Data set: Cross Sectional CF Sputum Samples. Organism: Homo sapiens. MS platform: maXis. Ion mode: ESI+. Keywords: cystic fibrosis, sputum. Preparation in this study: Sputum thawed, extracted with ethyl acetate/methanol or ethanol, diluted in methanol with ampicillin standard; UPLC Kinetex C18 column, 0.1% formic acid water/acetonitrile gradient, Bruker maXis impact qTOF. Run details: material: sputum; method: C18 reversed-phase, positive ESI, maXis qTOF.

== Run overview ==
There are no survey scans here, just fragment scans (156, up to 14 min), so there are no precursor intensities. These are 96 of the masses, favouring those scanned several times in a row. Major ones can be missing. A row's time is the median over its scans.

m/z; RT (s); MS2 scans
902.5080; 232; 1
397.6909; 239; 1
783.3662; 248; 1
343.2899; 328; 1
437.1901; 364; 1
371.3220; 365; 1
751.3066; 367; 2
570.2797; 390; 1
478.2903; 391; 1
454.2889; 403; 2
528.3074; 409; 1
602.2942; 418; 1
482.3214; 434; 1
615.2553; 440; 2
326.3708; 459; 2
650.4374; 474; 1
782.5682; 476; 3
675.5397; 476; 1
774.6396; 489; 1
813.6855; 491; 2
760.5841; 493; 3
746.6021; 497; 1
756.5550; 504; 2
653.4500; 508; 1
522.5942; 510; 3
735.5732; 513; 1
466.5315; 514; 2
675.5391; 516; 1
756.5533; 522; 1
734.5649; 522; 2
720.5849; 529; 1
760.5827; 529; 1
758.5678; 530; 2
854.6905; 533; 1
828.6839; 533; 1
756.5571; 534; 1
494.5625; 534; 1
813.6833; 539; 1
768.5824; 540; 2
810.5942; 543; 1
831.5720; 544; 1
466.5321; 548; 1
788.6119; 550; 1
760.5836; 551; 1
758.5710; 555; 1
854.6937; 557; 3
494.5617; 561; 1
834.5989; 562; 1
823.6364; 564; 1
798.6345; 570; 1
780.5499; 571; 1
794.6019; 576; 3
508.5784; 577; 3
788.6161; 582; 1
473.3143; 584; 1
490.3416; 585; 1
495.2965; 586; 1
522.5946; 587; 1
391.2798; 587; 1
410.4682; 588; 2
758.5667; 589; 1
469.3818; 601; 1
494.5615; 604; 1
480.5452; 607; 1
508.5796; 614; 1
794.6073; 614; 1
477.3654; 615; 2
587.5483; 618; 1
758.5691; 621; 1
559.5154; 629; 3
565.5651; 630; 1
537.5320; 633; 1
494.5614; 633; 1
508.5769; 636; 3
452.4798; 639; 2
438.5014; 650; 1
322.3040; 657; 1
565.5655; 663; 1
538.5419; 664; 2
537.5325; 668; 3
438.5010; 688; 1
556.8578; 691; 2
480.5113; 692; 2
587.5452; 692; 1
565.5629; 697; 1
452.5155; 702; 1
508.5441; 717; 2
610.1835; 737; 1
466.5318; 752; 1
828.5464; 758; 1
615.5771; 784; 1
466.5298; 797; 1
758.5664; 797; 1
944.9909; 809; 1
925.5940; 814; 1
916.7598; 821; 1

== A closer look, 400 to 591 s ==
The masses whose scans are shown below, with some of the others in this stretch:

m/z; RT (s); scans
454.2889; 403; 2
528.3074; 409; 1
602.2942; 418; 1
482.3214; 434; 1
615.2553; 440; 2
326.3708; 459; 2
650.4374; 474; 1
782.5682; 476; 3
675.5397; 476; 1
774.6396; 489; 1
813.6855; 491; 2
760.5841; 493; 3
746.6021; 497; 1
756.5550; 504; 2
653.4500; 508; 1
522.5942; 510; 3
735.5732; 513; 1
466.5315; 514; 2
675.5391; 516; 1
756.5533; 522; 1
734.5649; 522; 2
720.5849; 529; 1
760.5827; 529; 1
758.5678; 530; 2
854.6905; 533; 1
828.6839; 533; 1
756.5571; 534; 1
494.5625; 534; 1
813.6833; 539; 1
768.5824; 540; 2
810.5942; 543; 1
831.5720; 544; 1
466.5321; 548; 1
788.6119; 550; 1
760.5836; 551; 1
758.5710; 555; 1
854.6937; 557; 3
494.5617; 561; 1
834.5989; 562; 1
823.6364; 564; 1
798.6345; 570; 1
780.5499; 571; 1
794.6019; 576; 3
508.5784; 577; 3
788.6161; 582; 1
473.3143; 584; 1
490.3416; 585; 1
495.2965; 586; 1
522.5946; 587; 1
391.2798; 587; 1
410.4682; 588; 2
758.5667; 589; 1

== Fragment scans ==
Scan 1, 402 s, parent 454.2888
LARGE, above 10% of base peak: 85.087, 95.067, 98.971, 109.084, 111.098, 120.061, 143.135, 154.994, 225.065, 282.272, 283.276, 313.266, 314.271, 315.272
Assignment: Best ion formula, uncertain: C21H45NO7P+. A better scan would help confirm this.

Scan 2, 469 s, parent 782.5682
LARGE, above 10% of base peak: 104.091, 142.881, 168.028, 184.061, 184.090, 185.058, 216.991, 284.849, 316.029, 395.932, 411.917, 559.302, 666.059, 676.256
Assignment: Assigned product ions: 216.991 C7H6O6P+, 185.058 C5H14O5P+. Best ion formula, uncertain: C44H81NO8P+.

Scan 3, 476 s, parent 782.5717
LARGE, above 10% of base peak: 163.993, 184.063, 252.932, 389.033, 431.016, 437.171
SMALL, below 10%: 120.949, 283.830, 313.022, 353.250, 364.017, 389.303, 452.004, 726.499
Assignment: Best ion formula, uncertain: C44H81NO8P+. A better scan would help confirm this. Some main peaks are unassigned, so the spectrum may be mixed.

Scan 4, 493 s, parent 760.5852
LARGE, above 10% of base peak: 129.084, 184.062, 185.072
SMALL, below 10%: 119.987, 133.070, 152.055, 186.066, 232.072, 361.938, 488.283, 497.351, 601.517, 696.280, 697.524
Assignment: Best ion formula, uncertain: C42H83NO8P+. A better scan would help confirm this.

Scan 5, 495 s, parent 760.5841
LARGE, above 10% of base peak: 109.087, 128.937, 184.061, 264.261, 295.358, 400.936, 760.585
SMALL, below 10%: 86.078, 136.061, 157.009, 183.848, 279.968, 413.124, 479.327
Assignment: Tentatively the lipid PC 34:1 (C42H83NO8P, [M]+). Estimated probability 0.69.

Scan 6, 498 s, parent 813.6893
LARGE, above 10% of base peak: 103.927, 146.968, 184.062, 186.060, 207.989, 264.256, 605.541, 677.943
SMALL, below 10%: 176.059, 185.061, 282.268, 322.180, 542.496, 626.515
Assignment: Best ion formula, uncertain: C47H94N2O6P+. A better scan would help confirm this. Estimated probability 0.60.

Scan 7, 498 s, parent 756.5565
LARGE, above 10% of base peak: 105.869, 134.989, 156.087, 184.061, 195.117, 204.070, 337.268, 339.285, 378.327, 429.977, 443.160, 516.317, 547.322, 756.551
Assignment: Best ion formula, uncertain: C42H79NO8P+. A better scan would help confirm this.

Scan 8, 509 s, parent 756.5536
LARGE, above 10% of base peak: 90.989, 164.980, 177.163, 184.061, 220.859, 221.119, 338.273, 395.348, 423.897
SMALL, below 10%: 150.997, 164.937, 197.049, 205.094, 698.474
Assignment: Likely the lipid PS O-36:2 (C42H80NO9P, [M+H-H2O]+). Estimated probability 0.75.

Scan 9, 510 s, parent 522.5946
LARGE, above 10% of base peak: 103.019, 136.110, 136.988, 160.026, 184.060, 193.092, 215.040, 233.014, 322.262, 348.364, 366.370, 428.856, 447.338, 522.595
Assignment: Best ion formula, uncertain: C36H76N+. A better scan would help confirm this. Some main peaks are unassigned, so the spectrum may be mixed.

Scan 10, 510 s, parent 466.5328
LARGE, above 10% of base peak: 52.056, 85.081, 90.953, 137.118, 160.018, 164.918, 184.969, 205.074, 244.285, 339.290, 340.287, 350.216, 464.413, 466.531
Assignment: Best ion formula, uncertain: C32H68N+. A better scan would help confirm this. Some main peaks are unassigned, so the spectrum may be mixed.

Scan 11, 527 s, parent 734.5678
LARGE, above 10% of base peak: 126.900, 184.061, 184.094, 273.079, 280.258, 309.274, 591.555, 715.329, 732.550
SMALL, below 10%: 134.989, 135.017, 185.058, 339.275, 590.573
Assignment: Best ion formula, uncertain: C40H81NO8P+. A better scan would help confirm this. Estimated probability 0.82.

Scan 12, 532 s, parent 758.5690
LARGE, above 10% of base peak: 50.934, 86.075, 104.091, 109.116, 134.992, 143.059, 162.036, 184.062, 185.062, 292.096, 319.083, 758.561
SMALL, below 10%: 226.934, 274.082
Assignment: Best ion formula, uncertain: C42H81NO8P+. This spectrum alone may not be enough to confirm it.

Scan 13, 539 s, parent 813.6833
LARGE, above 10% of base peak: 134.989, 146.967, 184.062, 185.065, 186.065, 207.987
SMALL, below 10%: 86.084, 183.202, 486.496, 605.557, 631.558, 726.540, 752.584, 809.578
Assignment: Composition C47H94N2O6P+; not identified further. A better scan would help confirm this. Estimated probability 0.93.

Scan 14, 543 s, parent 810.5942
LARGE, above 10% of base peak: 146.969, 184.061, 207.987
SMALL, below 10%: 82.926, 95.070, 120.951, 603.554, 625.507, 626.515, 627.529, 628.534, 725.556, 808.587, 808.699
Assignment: Best ion formula, uncertain: C46H85NO8P+. A better scan would help confirm this. Estimated probability 0.61.

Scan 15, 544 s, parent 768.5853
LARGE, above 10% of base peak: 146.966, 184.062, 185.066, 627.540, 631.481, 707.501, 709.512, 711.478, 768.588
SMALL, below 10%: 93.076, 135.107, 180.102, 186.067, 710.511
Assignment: Neutral losses: C3H9N to 709.512. Best ion formula, uncertain: C44H83NO7P+. A better scan would help confirm this.

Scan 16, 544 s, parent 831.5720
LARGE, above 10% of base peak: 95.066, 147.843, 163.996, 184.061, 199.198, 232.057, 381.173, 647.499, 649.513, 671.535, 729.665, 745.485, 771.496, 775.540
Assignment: Best ion formula, uncertain: C48H81NO8P+. The selected precursor is its M+1 isotope peak. Estimated probability 0.52.

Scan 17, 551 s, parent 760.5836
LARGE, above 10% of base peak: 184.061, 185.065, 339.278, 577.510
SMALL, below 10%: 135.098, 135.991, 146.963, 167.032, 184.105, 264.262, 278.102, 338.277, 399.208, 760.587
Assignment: Tentatively the lipid PC 34:1 (C42H83NO8P, [M]+). Estimated probability 0.55.

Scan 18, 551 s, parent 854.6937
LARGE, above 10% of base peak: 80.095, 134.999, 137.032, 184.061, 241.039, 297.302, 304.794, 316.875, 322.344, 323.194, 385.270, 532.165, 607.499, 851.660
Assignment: Best ion formula, uncertain: C50H97NO7P+. A better scan would help confirm this.

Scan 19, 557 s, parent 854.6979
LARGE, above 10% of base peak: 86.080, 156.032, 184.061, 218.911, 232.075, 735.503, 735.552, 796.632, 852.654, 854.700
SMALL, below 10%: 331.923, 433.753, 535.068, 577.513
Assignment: Likely formula C50H96NO7P ([M+H]+, ion C50H97NO7P+). A better scan would help confirm this. Estimated probability 0.70.

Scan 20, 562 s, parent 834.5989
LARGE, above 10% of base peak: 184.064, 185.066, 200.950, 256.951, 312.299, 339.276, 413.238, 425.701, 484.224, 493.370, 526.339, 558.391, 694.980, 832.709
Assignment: Best ion formula, uncertain: C48H85NO8P+. A better scan would help confirm this.

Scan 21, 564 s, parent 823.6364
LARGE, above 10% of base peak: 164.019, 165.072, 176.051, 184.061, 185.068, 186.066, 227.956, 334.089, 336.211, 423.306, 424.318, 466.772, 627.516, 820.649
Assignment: Best ion formula, uncertain: C48H89NO7P+. The selected precursor is its M+1 isotope peak.

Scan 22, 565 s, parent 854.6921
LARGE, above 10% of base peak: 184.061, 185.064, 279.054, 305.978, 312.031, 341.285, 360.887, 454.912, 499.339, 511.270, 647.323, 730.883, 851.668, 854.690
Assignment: Best ion formula, uncertain: C50H97NO7P+. A better scan would help confirm this.

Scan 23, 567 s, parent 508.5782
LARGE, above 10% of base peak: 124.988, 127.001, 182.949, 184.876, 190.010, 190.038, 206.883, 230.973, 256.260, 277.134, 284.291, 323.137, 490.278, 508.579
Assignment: Best ion formula, uncertain: C35H74N+. A better scan would help confirm this. Some main peaks are unassigned, so the spectrum may be mixed.

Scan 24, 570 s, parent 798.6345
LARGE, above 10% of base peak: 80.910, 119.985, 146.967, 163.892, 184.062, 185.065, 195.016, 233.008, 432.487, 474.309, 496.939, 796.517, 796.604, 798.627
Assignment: Best ion formula, uncertain: C46H89NO7P+. A better scan would help confirm this.

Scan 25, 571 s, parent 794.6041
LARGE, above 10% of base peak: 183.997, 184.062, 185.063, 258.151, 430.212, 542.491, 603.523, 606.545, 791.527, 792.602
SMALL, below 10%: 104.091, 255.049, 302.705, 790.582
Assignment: Tentatively the lipid PC O-38:5 (C46H84NO7P, [M+H]+). A better scan would help confirm this. Estimated probability 0.66.

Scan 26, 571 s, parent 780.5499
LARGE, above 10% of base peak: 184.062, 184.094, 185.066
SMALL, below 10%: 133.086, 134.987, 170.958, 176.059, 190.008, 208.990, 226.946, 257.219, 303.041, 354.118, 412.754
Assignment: Best ion formula, uncertain: C44H79NO8P+. A better scan would help confirm this.

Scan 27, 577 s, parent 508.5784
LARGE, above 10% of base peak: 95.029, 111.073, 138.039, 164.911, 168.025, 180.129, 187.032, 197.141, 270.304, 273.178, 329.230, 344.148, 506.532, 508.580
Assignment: Best ion formula, uncertain: C35H74N+. A better scan would help confirm this. Some main peaks are unassigned, so the spectrum may be mixed.

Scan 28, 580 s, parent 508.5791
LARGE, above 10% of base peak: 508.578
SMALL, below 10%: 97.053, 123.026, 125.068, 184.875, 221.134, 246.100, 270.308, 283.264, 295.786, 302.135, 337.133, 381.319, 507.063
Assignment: Best ion formula, uncertain: C35H74N+. A better scan would help confirm this.

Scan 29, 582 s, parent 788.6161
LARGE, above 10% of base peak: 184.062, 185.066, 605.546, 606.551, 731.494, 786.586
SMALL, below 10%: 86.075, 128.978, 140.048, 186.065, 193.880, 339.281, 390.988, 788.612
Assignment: Best ion formula, uncertain: C44H87NO8P+. Estimated probability 0.58.

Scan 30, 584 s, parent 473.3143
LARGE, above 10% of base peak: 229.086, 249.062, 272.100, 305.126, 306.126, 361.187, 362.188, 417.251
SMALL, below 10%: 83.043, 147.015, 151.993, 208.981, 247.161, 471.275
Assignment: Neutral losses: C4H8 to 417.251. Best ion formula, uncertain: C29H46O3P+. A better scan would help confirm this. Some main peaks are unassigned, so the spectrum may be mixed.

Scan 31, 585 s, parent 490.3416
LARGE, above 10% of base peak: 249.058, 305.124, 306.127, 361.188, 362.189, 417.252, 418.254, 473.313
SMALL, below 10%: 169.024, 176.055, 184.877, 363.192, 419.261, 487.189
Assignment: Neutral losses: NH3 to 473.313. Best ion formula, uncertain: C31H44N3O2+. A better scan would help confirm this.

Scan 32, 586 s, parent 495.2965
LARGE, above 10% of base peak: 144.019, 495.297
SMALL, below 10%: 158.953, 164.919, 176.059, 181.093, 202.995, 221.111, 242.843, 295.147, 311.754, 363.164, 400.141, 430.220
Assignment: Best ion formula, uncertain: C29H45NaO3P+. Another ion of the same compound would help confirm this.

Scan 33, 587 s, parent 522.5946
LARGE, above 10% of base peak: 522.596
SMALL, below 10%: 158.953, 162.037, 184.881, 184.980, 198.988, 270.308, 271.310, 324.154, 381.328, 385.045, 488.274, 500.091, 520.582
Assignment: Best ion formula, uncertain: C36H76N+. A better scan would help confirm this.

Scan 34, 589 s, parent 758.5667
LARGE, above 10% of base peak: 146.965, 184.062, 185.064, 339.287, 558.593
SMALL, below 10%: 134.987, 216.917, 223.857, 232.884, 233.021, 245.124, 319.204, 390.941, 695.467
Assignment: Tentatively the lipid PC 34:2 (C42H80NO8P, [M+H]+). A better scan would help confirm this. Estimated probability 0.68.

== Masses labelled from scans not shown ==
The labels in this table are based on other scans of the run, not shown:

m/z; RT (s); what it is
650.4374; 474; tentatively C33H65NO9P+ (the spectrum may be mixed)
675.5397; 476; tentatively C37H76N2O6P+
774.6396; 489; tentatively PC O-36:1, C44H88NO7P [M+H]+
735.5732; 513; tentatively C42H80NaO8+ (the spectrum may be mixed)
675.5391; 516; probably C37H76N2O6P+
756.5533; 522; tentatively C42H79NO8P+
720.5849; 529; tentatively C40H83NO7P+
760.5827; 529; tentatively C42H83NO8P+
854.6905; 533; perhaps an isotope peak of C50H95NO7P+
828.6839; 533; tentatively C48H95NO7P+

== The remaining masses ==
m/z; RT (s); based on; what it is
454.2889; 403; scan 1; tentatively C21H45NO7P+
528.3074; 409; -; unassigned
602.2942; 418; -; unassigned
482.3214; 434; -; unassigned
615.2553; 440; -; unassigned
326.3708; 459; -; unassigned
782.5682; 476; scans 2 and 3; tentatively C44H81NO8P+
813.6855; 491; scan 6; tentatively C47H94N2O6P+
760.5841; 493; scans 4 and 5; tentatively PC 34:1, C42H83NO8P [M]+
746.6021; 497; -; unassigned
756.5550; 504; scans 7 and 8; likely PS O-36:2, C42H80NO9P [M+H-H2O]+
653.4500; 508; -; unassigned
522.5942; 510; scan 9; tentatively C36H76N+ (the spectrum may be mixed)
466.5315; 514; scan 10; tentatively C32H68N+ (the spectrum may be mixed)
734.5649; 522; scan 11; tentatively C40H81NO8P+
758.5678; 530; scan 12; tentatively C42H81NO8P+
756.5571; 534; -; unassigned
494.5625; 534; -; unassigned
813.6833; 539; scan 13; probably C47H94N2O6P+
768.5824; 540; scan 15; tentatively C44H83NO7P+
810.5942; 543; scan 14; tentatively C46H85NO8P+
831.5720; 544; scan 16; perhaps an isotope peak of C48H81NO8P+
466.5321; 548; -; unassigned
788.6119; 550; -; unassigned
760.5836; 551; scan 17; tentatively PC 34:1, C42H83NO8P [M]+
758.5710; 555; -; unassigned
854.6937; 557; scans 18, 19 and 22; probably C50H96NO7P [M+H]+
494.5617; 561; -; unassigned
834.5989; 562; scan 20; tentatively C48H85NO8P+
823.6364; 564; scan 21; perhaps an isotope peak of C48H89NO7P+
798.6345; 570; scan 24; tentatively C46H89NO7P+
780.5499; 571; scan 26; tentatively C44H79NO8P+
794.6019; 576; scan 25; tentatively PC O-38:5, C46H84NO7P [M+H]+
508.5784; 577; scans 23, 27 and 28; tentatively C35H74N+ (the spectrum may be mixed)
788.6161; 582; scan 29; tentatively C44H87NO8P+
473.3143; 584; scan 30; tentatively C29H46O3P+ (the spectrum may be mixed)
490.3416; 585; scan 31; tentatively C31H44N3O2+
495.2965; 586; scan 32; tentatively C29H45NaO3P+
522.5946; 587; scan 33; tentatively C36H76N+
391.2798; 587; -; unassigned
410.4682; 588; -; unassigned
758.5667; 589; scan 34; tentatively PC 34:2, C42H80NO8P [M+H]+